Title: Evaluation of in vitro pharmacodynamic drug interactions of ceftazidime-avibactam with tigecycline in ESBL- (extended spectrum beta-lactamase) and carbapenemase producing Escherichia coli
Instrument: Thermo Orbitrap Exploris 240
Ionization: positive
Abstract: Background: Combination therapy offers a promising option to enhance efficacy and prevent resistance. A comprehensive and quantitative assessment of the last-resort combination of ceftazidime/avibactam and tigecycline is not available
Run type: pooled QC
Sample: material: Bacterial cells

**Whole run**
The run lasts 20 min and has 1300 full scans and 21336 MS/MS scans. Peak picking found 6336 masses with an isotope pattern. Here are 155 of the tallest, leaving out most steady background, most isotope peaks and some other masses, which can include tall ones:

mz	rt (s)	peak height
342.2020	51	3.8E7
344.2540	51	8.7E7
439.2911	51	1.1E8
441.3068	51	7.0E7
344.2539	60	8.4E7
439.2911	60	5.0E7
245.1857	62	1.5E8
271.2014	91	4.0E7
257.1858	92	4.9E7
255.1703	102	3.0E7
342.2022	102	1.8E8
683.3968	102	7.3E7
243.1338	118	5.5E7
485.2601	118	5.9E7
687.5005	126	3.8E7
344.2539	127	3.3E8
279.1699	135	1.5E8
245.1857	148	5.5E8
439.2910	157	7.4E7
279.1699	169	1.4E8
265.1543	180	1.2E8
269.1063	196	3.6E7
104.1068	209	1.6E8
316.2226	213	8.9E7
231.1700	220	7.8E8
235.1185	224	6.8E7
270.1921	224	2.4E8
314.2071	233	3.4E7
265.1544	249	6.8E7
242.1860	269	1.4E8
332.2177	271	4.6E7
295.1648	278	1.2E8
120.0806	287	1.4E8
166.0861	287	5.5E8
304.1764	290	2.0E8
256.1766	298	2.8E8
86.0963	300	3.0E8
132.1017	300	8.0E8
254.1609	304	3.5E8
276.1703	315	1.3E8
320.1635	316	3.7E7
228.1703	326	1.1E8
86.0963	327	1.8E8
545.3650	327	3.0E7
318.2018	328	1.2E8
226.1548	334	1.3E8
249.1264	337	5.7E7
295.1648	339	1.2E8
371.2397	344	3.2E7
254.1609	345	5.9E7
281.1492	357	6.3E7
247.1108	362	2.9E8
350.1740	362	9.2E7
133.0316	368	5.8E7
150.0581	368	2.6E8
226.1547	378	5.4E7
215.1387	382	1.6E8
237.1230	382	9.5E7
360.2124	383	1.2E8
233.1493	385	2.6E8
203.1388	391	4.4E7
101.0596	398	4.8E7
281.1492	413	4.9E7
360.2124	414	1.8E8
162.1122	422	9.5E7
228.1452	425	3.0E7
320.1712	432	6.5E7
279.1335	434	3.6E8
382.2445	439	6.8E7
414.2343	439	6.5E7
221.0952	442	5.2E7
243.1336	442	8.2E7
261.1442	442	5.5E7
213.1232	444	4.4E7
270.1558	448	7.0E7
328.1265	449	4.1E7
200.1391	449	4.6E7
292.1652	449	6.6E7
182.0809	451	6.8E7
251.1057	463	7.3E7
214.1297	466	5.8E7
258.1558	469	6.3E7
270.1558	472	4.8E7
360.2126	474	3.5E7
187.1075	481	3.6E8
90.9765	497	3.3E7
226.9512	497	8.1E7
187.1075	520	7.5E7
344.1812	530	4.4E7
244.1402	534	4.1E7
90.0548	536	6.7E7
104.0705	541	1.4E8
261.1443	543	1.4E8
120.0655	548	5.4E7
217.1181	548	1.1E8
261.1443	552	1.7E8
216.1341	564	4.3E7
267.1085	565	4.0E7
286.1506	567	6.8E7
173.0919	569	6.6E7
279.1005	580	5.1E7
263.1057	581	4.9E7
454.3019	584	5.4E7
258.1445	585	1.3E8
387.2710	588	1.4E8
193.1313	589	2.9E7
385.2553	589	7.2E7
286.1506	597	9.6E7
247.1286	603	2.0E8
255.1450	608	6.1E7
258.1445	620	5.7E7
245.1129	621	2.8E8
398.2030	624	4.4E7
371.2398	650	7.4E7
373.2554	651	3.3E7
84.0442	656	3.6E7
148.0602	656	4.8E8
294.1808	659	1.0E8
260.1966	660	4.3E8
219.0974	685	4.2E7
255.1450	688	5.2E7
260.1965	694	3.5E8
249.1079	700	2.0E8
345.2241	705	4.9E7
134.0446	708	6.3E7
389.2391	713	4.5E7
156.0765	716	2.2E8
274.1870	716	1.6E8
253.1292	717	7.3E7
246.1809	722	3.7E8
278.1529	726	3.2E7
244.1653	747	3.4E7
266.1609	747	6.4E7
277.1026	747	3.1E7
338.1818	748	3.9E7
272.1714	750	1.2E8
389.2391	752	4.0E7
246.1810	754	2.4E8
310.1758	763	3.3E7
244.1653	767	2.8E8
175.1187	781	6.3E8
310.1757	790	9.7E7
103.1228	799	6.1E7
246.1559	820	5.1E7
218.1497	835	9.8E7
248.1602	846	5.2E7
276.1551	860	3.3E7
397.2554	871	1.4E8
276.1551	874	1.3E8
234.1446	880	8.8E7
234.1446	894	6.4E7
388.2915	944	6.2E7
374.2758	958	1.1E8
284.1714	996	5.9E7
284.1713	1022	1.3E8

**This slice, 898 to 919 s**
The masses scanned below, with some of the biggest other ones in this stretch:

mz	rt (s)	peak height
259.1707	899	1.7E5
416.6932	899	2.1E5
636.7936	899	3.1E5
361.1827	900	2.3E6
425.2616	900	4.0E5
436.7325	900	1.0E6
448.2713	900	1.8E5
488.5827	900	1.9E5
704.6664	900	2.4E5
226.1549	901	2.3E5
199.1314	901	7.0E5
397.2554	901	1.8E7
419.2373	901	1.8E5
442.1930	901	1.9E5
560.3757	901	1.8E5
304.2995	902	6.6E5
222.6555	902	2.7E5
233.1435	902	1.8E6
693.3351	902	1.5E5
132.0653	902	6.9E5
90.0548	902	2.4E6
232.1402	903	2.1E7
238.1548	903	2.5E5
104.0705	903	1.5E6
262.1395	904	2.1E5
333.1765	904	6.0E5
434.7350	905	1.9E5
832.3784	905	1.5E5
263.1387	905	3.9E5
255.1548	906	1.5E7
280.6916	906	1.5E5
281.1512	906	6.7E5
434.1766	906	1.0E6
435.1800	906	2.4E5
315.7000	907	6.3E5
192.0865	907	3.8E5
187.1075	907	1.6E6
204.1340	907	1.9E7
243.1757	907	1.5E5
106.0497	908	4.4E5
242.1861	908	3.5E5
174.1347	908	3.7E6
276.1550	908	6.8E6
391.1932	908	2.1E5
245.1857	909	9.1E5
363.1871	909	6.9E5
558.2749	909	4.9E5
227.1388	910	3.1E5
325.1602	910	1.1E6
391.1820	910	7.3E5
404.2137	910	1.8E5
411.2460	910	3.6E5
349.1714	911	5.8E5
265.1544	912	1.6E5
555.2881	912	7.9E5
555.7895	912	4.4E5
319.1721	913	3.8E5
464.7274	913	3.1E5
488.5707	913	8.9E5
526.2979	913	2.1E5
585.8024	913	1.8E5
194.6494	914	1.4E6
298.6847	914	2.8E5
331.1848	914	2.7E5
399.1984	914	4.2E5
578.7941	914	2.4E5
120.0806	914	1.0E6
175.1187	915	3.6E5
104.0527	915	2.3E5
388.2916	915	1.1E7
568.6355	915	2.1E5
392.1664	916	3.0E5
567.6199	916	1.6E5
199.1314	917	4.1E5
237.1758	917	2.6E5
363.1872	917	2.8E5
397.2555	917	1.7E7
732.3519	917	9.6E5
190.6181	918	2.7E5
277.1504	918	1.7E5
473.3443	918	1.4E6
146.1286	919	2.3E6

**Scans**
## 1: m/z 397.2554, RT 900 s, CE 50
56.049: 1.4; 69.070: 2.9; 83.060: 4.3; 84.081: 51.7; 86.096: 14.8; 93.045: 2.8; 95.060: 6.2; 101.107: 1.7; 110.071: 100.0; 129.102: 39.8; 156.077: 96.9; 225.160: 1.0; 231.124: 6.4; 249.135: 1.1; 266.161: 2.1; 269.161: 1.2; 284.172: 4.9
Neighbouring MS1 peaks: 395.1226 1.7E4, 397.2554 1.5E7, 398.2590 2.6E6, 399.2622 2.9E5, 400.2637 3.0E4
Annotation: Tentatively CC(C)CC(NC(=O)C(Cc1cnc[nH]1)NC(=O)C(N)CCCCN)C(=O)O or a related isomer (C18H32N6O4, [M+H]+). Likely class: Polypeptides.
Annotated peaks:
m/z 83.060 C4H7N2+
m/z 84.081 C5H10N+
m/z 86.096 C5H12N+
m/z 95.060 C5H7N2+
m/z 110.071 C5H8N3+
m/z 129.102 C6H13N2O+
m/z 156.077 C6H10N3O2+
m/z 284.172 C12H22N5O3+ (C6H11NO lost)

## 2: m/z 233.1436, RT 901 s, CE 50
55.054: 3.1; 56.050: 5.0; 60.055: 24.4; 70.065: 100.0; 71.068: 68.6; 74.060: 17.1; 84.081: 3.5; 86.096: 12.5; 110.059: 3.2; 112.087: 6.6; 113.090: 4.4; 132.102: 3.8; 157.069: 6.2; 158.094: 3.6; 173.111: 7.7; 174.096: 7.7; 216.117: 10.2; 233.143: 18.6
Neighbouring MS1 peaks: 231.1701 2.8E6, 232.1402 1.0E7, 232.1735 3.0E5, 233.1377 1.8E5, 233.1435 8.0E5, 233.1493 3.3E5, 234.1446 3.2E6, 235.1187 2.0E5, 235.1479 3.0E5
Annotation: Tentatively Arginylglycine, N=C(N)NCCCC(N)C(=O)NCC(=O)O or a related isomer (C8H17N5O3, [M+H]+). Likely class: Carboxylic acids and derivatives. The selected precursor is its M+1 isotope peak.

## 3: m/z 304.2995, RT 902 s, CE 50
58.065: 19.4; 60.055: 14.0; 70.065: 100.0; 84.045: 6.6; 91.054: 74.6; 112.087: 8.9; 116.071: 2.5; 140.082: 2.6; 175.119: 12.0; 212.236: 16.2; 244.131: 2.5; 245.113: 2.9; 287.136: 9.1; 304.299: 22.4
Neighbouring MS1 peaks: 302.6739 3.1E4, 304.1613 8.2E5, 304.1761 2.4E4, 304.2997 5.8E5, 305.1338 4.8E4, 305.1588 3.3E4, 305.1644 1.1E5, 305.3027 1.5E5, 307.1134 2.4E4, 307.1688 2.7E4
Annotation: Tentatively Benzododecinium, CCCCCCCCCCCC[N+](C)(C)Cc1ccccc1 or a related isomer (C21H38N, [M]+). This spectrum alone may not be enough to confirm it. The spectrum may be mixed.
Annotated peaks:
m/z 58.065 C3H8N+
m/z 70.065 C4H8N+
m/z 91.054 C7H7+
m/z 212.236 C14H30N+ (C7H8 lost)
m/z 304.299 C21H38N+ precursor

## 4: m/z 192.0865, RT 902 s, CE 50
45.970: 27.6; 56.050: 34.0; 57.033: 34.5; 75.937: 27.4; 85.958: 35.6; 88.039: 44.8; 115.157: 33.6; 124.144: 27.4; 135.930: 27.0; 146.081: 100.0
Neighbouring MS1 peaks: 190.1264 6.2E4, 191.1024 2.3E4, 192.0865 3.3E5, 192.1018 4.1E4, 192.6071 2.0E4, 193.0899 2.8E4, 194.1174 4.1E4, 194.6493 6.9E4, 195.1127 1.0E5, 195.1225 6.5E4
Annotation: Best ion formula, uncertain: C7H14NO5+. Likely class: Carboxylic acids and derivatives.
Annotated peaks:
m/z 56.050 C3H6N+ (C4H8O5 lost)
m/z 57.033 C3H5O+ (C4H9NO4 lost)
m/z 88.039 C3H6NO2+ (C4H8O3 lost)
m/z 146.081 C6H12NO3+ (CH2O2 lost)

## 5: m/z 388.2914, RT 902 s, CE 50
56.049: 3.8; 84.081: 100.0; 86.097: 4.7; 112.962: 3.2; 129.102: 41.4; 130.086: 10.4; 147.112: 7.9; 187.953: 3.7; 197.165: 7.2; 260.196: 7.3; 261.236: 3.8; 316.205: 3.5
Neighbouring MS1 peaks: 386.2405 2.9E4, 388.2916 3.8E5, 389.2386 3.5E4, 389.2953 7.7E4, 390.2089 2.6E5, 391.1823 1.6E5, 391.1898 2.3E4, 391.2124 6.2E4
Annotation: Ion C18H38N5O4+, likely [M+H]+ of C18H37N5O4; structure open.
Structure candidates for C18H37N5O4 [M+H]+, most likely first:
lysylleucyllysine, CC(C)CC(NC(=O)C(N)CCCCN)C(=O)NC(CCCCN)C(=O)O 0.13
leucyllysyllysine, CC(C)CC(N)C(=O)NC(CCCCN)C(=O)NC(CCCCN)C(=O)O 0.04
lysylisoleucyllysine, CCC(C)C(NC(=O)C(N)CCCCN)C(=O)NC(CCCCN)C(=O)O 0.04
something else 0.79
Annotated peaks:
m/z 84.081 C5H10N+
m/z 86.097 C5H12N+
m/z 129.102 C6H13N2O+
m/z 130.086 C6H12NO2+
m/z 147.112 C6H15N2O2+
m/z 197.165 C11H21N2O+ (C7H17N3O3 lost)
m/z 260.196 C12H26N3O3+ (C6H12N2O lost)

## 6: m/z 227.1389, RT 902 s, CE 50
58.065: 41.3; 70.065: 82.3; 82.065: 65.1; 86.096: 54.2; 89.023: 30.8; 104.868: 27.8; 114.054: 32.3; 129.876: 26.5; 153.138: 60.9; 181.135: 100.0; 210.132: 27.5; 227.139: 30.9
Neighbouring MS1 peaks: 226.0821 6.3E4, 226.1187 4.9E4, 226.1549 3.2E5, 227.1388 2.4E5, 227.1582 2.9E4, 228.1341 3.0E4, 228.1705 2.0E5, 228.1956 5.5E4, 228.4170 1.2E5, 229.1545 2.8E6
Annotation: Ion C11H19N2O3+, likely [M+H]+ of C11H18N2O3; structure open.
Annotated peaks:
m/z 58.065 C3H8N+ (C8H11NO3 lost)
m/z 70.065 C4H8N+ (C7H11NO3 lost)
m/z 82.065 C5H8N+ (C6H11NO3 lost)
m/z 86.096 C5H12N+ (C6H7NO3 lost)
m/z 89.023 C3H5O3+ (C8H14N2 lost)
m/z 114.054 C5H8NO2+ (C6H11NO lost)
m/z 153.138 C9H17N2+ (C2H2O3 lost)
m/z 227.139 C11H19N2O3+ precursor

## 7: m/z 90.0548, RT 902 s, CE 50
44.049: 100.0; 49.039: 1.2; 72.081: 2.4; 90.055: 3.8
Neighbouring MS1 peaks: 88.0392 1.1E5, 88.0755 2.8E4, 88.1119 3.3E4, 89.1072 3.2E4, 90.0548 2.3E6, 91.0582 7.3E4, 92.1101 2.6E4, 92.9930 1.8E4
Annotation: Ion C3H8NO2+, likely [M+H]+ of C3H7NO2; structure open.
Structure candidates for C3H7NO2 [M+H]+, most likely first:
Alanine, CC(N)C(=O)O 0.34
something else 0.66
Annotated peaks:
m/z 44.049 C2H6N+ (CH2O2 lost)
m/z 90.055 C3H8NO2+ precursor

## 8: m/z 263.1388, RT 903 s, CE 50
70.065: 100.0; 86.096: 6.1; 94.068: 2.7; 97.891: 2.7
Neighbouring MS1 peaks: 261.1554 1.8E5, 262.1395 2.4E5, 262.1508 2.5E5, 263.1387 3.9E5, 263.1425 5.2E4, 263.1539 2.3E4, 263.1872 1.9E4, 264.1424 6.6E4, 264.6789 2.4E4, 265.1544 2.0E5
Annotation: Best ion formula, uncertain: C14H19N2O3+.
Annotated peaks:
m/z 70.065 C4H8N+ (C10H11NO3 lost)
m/z 86.096 C5H12N+ (C9H7NO3 lost)

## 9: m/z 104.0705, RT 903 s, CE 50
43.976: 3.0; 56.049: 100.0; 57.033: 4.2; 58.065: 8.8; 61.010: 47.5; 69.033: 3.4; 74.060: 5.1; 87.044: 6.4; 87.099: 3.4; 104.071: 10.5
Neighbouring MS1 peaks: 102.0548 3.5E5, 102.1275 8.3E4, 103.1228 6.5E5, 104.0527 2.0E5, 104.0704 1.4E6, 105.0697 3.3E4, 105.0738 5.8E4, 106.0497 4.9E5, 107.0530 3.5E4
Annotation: Ion C4H10NO2+, likely [M+H]+ of C4H9NO2; structure open.
Structure candidates for C4H9NO2 [M+H]+, most likely first:
(3-aminooxetan-3-yl)methanol, NC1(CO)COC1 0.11
something else 0.89
Annotated peaks:
m/z 56.049 C3H6N+ (CH4O2 lost)
m/z 57.033 C3H5O+ (CH5NO lost)
m/z 58.065 C3H8N+ (CH2O2 lost)
m/z 74.060 C3H8NO+ (CH2O lost)
m/z 87.044 C4H7O2+ (NH3 lost)
m/z 104.071 C4H10NO2+ precursor

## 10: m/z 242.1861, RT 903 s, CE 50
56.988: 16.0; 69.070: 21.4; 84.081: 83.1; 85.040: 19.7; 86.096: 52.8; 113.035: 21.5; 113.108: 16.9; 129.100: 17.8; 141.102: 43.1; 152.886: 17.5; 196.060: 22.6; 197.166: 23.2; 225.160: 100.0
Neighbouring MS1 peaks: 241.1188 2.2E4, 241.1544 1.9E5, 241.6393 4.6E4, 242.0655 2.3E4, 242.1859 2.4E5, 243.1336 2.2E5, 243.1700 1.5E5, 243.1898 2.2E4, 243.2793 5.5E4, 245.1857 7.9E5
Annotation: Ion C12H24N3O2+, likely [M+H]+ of C12H23N3O2; structure open.
Structure candidates for C12H23N3O2 [M+H]+, most likely first:
3-(4-aminobutyl)-6-(2-methylpropyl)piperazine-2,5-dione, CC(C)CC1NC(=O)C(CCCCN)NC1=O 0.23
3-(4-aminobutyl)-6-[(2S)-butan-2-yl]piperazine-2,5-dione, CCC(C)C1NC(=O)C(CCCCN)NC1=O (in silico) 0.04
something else 0.73
Annotated peaks:
m/z 69.070 C5H9+ (C7H15N3O2 lost)
m/z 84.081 C5H10N+ (C7H14N2O2 lost)
m/z 85.040 C3H5N2O+ (C9H19NO lost)
m/z 86.096 C5H12N+ (C7H12N2O2 lost)
m/z 113.035 C4H5N2O2+ (C8H19N lost)
m/z 113.108 C6H13N2+ (C6H11NO2 lost)
m/z 141.102 C7H13N2O+ (C5H11NO lost)
m/z 225.160 C12H21N2O2+ (NH3 lost)

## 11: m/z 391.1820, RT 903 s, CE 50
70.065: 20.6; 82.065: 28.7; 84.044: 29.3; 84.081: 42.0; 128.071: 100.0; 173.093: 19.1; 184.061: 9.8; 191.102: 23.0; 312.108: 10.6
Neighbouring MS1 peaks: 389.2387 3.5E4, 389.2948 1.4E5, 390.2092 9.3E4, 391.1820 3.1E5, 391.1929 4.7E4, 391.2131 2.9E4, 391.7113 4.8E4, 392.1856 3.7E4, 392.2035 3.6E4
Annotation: Ion C15H27N4O8+, likely [M+H]+ of C15H26N4O8; structure open.
Structure candidates for C15H26N4O8 [M+H]+, most likely first:
alanyl-gamma-glutamyl-meso-diaminopimelic acid, CC(N)C(=O)NC(CCC(=O)NC(CCCC(N)C(=O)O)C(=O)O)C(=O)O 0.08
CC(N)C(=O)NC(CCC(=O)O)C(=O)NC(CCCC(N)C(=O)O)C(=O)O 0.03
something else 0.89
Annotated peaks:
m/z 70.065 C4H8N+
m/z 82.065 C5H8N+
m/z 84.044 C4H6NO+
m/z 84.081 C5H10N+
m/z 128.071 C6H10NO2+
m/z 173.093 C7H13N2O3+
m/z 184.061 C8H10NO4+
m/z 191.102 C7H15N2O4+
m/z 312.108 C14H18NO7+

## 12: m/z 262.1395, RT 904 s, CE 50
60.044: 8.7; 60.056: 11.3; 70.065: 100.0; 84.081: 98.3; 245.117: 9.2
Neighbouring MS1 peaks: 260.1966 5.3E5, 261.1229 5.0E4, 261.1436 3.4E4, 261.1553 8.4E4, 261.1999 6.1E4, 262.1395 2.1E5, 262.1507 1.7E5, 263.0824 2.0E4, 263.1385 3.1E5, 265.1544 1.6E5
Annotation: Tentatively Alpha-Aspartyl-lysine, NCCCCC(NC(=O)C(N)CC(=O)O)C(=O)O or a related isomer (C10H19N3O5, [M+H]+). Likely class: Carboxylic acids and derivatives.
Annotated peaks:
m/z 60.044 C2H6NO+
m/z 70.065 C4H8N+ (C6H12N2O5 lost)
m/z 84.081 C5H10N+ (C5H10N2O5 lost)

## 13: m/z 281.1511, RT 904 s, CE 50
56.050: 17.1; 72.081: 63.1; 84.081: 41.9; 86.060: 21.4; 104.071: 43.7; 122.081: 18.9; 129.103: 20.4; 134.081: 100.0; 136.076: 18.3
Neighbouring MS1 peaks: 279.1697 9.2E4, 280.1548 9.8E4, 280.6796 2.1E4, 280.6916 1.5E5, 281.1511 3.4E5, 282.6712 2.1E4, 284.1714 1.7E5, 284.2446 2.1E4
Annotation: By mass alone: 134.081 C5H12NO3+, 122.081 C4H12NO3+, 104.071 C4H10NO2+, 86.060 C4H8NO+, 84.081 C5H10N+, 72.081 C4H10N+, 56.050 C3H6N+. No formula scored well. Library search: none.

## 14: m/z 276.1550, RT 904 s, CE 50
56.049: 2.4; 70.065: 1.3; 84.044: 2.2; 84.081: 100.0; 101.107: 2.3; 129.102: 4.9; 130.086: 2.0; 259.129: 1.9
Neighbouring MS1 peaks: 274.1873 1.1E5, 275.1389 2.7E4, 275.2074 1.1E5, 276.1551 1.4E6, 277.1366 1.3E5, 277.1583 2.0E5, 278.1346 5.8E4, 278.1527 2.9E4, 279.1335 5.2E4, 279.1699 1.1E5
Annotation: Tentatively lysylglutamic acid, NCCCCC(N)C(=O)NC(CCC(=O)O)C(=O)O or a related isomer (C11H21N3O5, [M+H]+). Likely class: Carboxylic acids and derivatives.
Annotated peaks:
m/z 84.081 C5H10N+ (C6H12N2O5 lost)
m/z 129.102 C6H13N2O+ (C5H9NO4 lost)

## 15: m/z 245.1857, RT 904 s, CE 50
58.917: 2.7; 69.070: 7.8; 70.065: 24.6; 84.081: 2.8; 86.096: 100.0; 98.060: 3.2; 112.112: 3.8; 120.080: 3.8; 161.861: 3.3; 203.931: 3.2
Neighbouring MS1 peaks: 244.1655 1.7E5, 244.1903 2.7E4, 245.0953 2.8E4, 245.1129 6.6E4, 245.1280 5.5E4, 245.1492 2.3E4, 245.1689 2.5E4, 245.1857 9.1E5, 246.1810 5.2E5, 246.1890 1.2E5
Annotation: Tentatively H-Leu-Ile-OH, CCC(C)C(NC(=O)C(N)CC(C)C)C(=O)O or a related isomer (C12H24N2O3, [M+H]+). Likely class: Carboxylic acids and derivatives.
Annotated peaks:
m/z 69.070 C5H9+ (C7H16N2O3 lost)
m/z 70.065 C4H8N+ (C8H17NO3 lost)
m/z 86.096 C5H12N+ (C7H13NO3 lost)

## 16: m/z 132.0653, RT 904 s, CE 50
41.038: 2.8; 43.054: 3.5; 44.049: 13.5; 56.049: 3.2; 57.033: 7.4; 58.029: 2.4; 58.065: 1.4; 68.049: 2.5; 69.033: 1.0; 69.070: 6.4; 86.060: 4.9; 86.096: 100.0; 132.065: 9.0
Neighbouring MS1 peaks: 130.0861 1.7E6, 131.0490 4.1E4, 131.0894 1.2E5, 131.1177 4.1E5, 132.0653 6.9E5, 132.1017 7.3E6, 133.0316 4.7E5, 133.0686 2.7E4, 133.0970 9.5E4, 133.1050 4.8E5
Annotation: Composition C5H10NO3+; not identified further. Much of the strong signal is not assigned to this ion. The spectrum may be mixed.

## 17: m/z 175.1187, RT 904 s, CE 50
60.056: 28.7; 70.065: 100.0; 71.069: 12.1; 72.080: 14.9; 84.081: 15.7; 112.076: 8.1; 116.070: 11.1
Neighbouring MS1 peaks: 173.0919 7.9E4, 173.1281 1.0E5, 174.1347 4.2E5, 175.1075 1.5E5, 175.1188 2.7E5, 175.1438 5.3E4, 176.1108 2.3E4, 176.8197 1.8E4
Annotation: [M+H]+ of C6H14N4O2, probably Arginine, NC(N)=NCCCC(N)C(=O)O. Likely class: Carboxylic acids and derivatives.
Structure candidates for C6H14N4O2 [M+H]+, most likely first:
Arginine, NC(N)=NCCCC(N)C(=O)O 0.80
something else 0.20
Annotated peaks:
m/z 70.065 C4H8N+ (C2H7N3O2 lost)
m/z 72.080 C4H10N+ (C2H5N3O2 lost)
m/z 84.081 C5H10N+ (CH5N3O2 lost)
m/z 116.070 C5H10NO2+ (CH5N3 lost)

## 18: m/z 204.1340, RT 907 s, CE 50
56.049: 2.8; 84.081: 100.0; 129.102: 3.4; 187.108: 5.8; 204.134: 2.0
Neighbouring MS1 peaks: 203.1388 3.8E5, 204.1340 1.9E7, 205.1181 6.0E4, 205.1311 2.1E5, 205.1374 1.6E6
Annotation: Tentatively lysylglycine, NCCCCC(N)C(=O)NCC(=O)O or a related isomer (C8H17N3O3, [M+H]+). Likely class: Carboxylic acids and derivatives.
Annotated peaks:
m/z 84.081 C5H10N+ (C3H8N2O3 lost)
m/z 187.108 C8H15N2O3+ (NH3 lost)
m/z 204.134 C8H18N3O3+ precursor

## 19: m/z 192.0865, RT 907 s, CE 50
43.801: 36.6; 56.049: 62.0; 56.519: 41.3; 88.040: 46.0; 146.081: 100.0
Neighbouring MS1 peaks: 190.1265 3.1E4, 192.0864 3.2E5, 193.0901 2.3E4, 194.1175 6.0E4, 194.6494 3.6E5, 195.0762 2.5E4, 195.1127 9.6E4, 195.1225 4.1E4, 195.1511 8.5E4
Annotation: Ion C7H14NO5+, likely [M+H]+ of C7H13NO5; structure open. Likely class: Carboxylic acids and derivatives.
Annotated peaks:
m/z 56.049 C3H6N+ (C4H8O5 lost)
m/z 88.040 C3H6NO2+ (C4H8O3 lost)
m/z 146.081 C6H12NO3+ (CH2O2 lost)

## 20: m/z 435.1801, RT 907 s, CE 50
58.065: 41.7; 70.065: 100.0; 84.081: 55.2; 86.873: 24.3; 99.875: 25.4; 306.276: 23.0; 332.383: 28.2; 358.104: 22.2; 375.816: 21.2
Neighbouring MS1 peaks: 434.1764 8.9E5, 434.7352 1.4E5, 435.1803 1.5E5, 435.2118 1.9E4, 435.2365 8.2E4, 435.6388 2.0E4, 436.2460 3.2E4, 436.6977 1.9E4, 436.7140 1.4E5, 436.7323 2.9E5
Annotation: By mass alone: 84.081 C5H10N+, 70.065 C4H8N+, 58.065 C3H8N+. No formula scored well. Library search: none. The spectrum may be mixed.

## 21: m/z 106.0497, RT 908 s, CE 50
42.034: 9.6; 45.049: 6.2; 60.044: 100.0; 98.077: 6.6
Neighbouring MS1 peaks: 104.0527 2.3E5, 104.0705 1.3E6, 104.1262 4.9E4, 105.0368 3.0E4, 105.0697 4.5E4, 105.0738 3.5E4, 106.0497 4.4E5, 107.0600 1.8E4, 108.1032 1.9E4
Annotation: Ion C3H8NO3+, likely [M+H]+ of C3H7NO3; structure open. Likely class: Carboxylic acids and derivatives.
Structure candidates for C3H7NO3 [M+H]+, most likely first:
SERINE, NC(CO)C(=O)O 0.37
something else 0.63
Annotated peaks:
m/z 42.034 C2H4N+ (CH2O2 + H2O lost)
m/z 60.044 C2H6NO+ (CH2O2 lost)

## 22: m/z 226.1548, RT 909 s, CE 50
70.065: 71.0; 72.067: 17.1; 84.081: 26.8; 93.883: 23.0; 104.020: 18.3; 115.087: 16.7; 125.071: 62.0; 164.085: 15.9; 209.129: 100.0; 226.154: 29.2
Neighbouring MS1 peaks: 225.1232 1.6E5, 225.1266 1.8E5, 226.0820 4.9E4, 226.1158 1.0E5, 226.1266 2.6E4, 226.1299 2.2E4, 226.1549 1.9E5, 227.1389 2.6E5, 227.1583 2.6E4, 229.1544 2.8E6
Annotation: Ion C11H20N3O2+, likely [M+H]+ of C11H19N3O2; structure open. Likely class: Carboxylic acids and derivatives. The spectrum may be mixed.
Annotated peaks:
m/z 70.065 C4H8N+ (C7H12N2O2 lost)
m/z 84.081 C5H10N+ (C6H10N2O2 lost)
m/z 115.087 C5H11N2O+ (C6H9NO lost)
m/z 125.071 C6H9N2O+ (C5H11NO lost)
m/z 209.129 C11H17N2O2+ (NH3 lost)
m/z 226.154 C11H20N3O2+ precursor

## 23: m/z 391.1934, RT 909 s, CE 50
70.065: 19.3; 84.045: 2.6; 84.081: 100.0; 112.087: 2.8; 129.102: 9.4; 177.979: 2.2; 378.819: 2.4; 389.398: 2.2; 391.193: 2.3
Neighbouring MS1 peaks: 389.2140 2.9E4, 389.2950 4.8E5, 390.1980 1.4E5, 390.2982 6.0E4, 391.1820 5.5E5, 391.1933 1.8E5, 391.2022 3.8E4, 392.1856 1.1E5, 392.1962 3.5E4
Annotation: Best ion formula, uncertain: C14H27N6O7+. The spectrum may be mixed.
Annotated peaks:
m/z 70.065 C4H8N+
m/z 84.081 C5H10N+
m/z 129.102 C6H13N2O+
m/z 391.193 C14H27N6O7+ precursor

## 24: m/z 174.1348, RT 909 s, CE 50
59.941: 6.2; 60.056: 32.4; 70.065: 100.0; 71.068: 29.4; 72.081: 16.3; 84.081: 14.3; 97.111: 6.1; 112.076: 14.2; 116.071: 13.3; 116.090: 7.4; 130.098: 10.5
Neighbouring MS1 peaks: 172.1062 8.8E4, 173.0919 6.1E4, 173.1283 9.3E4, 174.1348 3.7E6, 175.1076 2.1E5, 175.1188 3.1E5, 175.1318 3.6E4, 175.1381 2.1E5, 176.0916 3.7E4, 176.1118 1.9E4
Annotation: Composition C6H16N5O+; not identified further.
Structure candidates for C6H15N5O [M+H]+, most likely first:
2-amino-5-carbamimidamidopentanimidic acid, N=C(N)NCCCC(N)C(N)=O 0.10
something else 0.90
Annotated peaks:
m/z 70.065 C4H8N+ (C2H8N4O lost)
m/z 72.081 C4H10N+ (C2H6N4O lost)
m/z 130.098 C5H12N3O+ (CH4N2 lost)

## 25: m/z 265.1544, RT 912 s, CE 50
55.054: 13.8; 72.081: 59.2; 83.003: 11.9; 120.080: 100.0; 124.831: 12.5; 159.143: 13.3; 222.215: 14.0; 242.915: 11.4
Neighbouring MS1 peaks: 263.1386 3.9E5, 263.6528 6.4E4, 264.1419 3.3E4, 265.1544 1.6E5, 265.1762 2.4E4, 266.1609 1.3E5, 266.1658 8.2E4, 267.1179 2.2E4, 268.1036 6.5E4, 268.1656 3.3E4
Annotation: [M+H]+ of C14H20N2O3; probably Phenylalanylvaline, CC(C)C(NC(=O)C(N)Cc1ccccc1)C(=O)O or a near isomer. Likely class: Carboxylic acids and derivatives.
Annotated peaks:
m/z 55.054 C4H7+
m/z 72.081 C4H10N+ (C10H11NO3 lost)
m/z 120.080 C8H10N+ (C6H11NO3 lost)

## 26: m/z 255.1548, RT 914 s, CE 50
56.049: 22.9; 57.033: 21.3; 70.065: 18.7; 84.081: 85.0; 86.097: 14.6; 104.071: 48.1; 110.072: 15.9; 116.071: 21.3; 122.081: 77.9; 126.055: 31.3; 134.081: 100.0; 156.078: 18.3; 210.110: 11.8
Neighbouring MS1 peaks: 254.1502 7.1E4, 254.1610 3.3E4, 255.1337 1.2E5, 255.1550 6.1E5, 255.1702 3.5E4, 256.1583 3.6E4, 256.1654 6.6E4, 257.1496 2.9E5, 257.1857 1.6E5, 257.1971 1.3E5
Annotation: Ion C9H23N2O6+, likely [M+H]+ of C9H22N2O6; structure open.
Structure candidates for C9H22N2O6 [M+H]+, most likely first:
OCC(CO)(CO)NCNC(CO)(CO)CO (in silico) 0.21
something else 0.79
Annotated peaks:
m/z 56.049 C3H6N+
m/z 57.033 C3H5O+
m/z 70.065 C4H8N+
m/z 84.081 C5H10N+
m/z 86.097 C5H12N+ (C4H11NO6 lost)
m/z 104.071 C4H10NO2+ (C5H13NO4 lost)
m/z 116.071 C5H10NO2+
m/z 122.081 C4H12NO3+ (C5H11NO3 lost)
m/z 126.055 C6H8NO2+
m/z 134.081 C5H12NO3+ (C4H11NO3 lost)

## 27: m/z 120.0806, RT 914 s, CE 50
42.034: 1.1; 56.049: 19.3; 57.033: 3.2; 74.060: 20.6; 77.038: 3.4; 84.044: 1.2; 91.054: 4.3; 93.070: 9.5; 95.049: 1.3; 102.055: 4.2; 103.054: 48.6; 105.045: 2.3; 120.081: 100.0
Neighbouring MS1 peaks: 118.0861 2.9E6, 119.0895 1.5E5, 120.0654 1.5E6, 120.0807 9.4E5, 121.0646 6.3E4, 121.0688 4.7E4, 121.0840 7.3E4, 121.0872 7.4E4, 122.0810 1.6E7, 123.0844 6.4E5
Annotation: Composition C8H10N+; not identified further. Possibly formed in the source.
Annotated peaks:
m/z 56.049 C3H6N+ (C5H4 lost)
m/z 77.038 C6H5+ (C2H5N lost)
m/z 91.054 C7H7+ (CH3N lost)
m/z 93.070 C7H9+ (HCN lost)
m/z 103.054 C8H7+ (NH3 lost)
m/z 120.081 C8H10N+ precursor

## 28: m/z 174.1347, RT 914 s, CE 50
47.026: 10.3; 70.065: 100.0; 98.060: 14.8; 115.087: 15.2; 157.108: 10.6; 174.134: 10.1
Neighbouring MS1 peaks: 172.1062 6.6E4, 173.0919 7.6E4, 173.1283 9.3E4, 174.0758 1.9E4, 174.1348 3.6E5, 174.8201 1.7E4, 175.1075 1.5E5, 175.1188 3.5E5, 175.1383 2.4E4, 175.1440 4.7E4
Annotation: Best ion formula, uncertain: C6H16N5O+.
Structure candidates for C6H15N5O [M+H]+, most likely first:
2-amino-5-carbamimidamidopentanimidic acid, N=C(N)NCCCC(N)C(N)=O 0.15
something else 0.85
Annotated peaks:
m/z 70.065 C4H8N+ (C2H8N4O lost)
m/z 115.087 C5H11N2O+ (CH5N3 lost)
m/z 157.108 C6H13N4O+ (NH3 lost)
m/z 174.134 C6H16N5O+ precursor

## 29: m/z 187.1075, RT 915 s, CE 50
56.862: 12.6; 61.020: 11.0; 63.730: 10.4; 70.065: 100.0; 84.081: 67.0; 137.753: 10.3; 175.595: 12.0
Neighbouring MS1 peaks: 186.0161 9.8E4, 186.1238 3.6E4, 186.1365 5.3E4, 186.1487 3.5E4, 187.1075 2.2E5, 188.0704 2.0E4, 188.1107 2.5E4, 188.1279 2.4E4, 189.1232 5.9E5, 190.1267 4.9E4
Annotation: Composition C8H15N2O3+; not identified further. Possibly formed in the source.
Annotated peaks:
m/z 70.065 C4H8N+ (C4H7NO3 lost)
m/z 84.081 C5H10N+ (C3H5NO3 lost)

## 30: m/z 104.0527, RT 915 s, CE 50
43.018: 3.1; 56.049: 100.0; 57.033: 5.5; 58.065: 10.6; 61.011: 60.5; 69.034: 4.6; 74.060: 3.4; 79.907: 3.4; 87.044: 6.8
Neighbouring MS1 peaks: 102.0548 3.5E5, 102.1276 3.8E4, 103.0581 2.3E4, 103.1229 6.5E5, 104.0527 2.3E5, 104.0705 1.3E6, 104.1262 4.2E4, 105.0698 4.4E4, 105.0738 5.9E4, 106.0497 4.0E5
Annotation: Composition C4H10NS+; not identified further. Possibly formed in the source.
Annotated peaks:
m/z 56.049 C3H6N+ (CH4S lost)
m/z 58.065 C3H8N+ (CH2S lost)
m/z 61.011 C2H5S+ (C2H5N lost)

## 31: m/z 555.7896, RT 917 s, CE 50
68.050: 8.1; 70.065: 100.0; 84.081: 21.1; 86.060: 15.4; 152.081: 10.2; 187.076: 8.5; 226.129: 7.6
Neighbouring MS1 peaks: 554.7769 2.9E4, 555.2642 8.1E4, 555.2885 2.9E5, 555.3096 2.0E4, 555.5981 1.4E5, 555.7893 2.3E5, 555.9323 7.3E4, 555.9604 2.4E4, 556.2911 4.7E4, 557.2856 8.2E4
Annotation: By mass alone: 152.081 C7H10N3O+, 86.060 C4H8NO+, 84.081 C5H10N+, 70.065 C4H8N+. No formula scored well. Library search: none. The spectrum may be mixed.

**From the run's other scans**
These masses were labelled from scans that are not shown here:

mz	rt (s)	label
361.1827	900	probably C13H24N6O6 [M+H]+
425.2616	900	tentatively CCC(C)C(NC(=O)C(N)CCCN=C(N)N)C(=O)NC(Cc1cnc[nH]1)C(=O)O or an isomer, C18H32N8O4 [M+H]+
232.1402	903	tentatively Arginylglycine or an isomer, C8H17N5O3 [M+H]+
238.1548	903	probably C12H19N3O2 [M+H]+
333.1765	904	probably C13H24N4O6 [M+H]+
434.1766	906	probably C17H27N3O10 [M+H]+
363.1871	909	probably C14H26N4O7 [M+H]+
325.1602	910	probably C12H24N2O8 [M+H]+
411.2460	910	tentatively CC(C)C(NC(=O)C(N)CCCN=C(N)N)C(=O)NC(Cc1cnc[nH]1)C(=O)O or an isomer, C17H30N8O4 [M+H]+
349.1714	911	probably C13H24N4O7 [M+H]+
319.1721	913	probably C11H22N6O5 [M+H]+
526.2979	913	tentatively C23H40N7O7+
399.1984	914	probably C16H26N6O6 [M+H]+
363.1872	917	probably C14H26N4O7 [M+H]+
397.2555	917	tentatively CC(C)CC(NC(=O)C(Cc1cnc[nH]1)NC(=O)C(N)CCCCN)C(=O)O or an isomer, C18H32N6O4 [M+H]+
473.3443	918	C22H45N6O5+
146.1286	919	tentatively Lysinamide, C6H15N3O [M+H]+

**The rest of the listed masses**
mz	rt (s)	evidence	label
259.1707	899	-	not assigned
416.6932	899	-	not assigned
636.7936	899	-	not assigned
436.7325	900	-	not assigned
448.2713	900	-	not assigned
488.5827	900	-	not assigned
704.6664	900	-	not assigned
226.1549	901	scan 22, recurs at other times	probably C11H19N3O2 [M+H]+ (the spectrum may be mixed) (perhaps background, or a peak's tail)
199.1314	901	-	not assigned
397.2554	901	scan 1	tentatively CC(C)CC(NC(=O)C(Cc1cnc[nH]1)NC(=O)C(N)CCCCN)C(=O)O or an isomer, C18H32N6O4 [M+H]+
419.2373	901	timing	probably [M+Na]+ of the molecule that gives 397.2554 (C18H32N6O4)
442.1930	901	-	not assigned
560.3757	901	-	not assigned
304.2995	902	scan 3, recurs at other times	tentatively Benzododecinium or an isomer, C21H38N [M]+ (the spectrum may be mixed), usually a lab contaminant (perhaps background, or a peak's tail)
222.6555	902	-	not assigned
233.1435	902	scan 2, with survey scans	probably an isotope peak of 232.1402
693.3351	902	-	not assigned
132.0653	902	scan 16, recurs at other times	probably C5H10NO3+ (the spectrum may be mixed) (perhaps background, or a peak's tail)
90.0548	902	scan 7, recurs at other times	probably C3H7NO2 [M+H]+ (perhaps background, or a peak's tail)
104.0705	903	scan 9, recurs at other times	probably C4H9NO2 [M+H]+ (perhaps background, or a peak's tail)
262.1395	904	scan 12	tentatively Alpha-Aspartyl-lysine or an isomer, C10H19N3O5 [M+H]+
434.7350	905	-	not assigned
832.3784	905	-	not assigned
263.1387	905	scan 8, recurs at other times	tentatively C14H19N2O3+ (perhaps background, or a peak's tail)
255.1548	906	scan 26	probably C9H22N2O6 [M+H]+
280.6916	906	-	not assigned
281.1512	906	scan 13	not assigned
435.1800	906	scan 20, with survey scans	probably an isotope peak of 434.1766
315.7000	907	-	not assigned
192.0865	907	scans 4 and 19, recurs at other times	probably C7H13NO5 [M+H]+ (perhaps background, or a peak's tail)
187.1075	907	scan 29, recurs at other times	C8H15N2O3+ (perhaps background, or a peak's tail)
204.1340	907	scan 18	tentatively lysylglycine or an isomer, C8H17N3O3 [M+H]+
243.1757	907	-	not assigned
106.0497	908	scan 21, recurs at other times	probably C3H7NO3 [M+H]+ (perhaps background, or a peak's tail)
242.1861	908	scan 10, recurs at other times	probably C12H23N3O2 [M+H]+ (perhaps background, or a peak's tail)
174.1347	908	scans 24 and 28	C6H16N5O+
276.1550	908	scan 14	tentatively lysylglutamic acid or an isomer, C11H21N3O5 [M+H]+
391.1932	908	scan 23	tentatively C14H27N6O7+ (the spectrum may be mixed)
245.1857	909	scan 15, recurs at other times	tentatively H-Leu-Ile-OH or an isomer, C12H24N2O3 [M+H]+ (perhaps background, or a peak's tail)
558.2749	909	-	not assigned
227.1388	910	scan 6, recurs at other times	probably C11H18N2O3 [M+H]+ (perhaps background, or a peak's tail)
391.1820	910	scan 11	probably C15H26N4O8 [M+H]+
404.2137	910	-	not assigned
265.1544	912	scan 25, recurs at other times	likely Phenylalanylvaline or an isomer, C14H20N2O3 [M+H]+ (perhaps background, or a peak's tail)
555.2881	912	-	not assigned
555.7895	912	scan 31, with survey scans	probably an isotope peak of 555.2881
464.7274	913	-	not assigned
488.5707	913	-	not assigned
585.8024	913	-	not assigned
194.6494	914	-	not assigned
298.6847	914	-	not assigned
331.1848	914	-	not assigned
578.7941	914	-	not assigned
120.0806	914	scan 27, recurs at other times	C8H10N+ (perhaps background, or a peak's tail)
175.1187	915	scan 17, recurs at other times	likely Arginine, C6H14N4O2 [M+H]+ (perhaps background, or a peak's tail)
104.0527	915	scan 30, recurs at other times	C4H10NS+ (perhaps background, or a peak's tail)
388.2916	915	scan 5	probably C18H37N5O4 [M+H]+
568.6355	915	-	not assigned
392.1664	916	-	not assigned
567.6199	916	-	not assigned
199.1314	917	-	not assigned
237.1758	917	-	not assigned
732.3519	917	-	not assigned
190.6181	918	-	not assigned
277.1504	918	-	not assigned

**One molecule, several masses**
- At 901 s, 2 masses probably come from one molecule, tentatively CC(C)CC(NC(=O)C(Cc1cnc[nH]1)NC(=O)C(N)CCCCN)C(=O)O or an isomer (C18H32N6O4): 397.2554 [M+H]+ and 419.2373 [M+Na]+.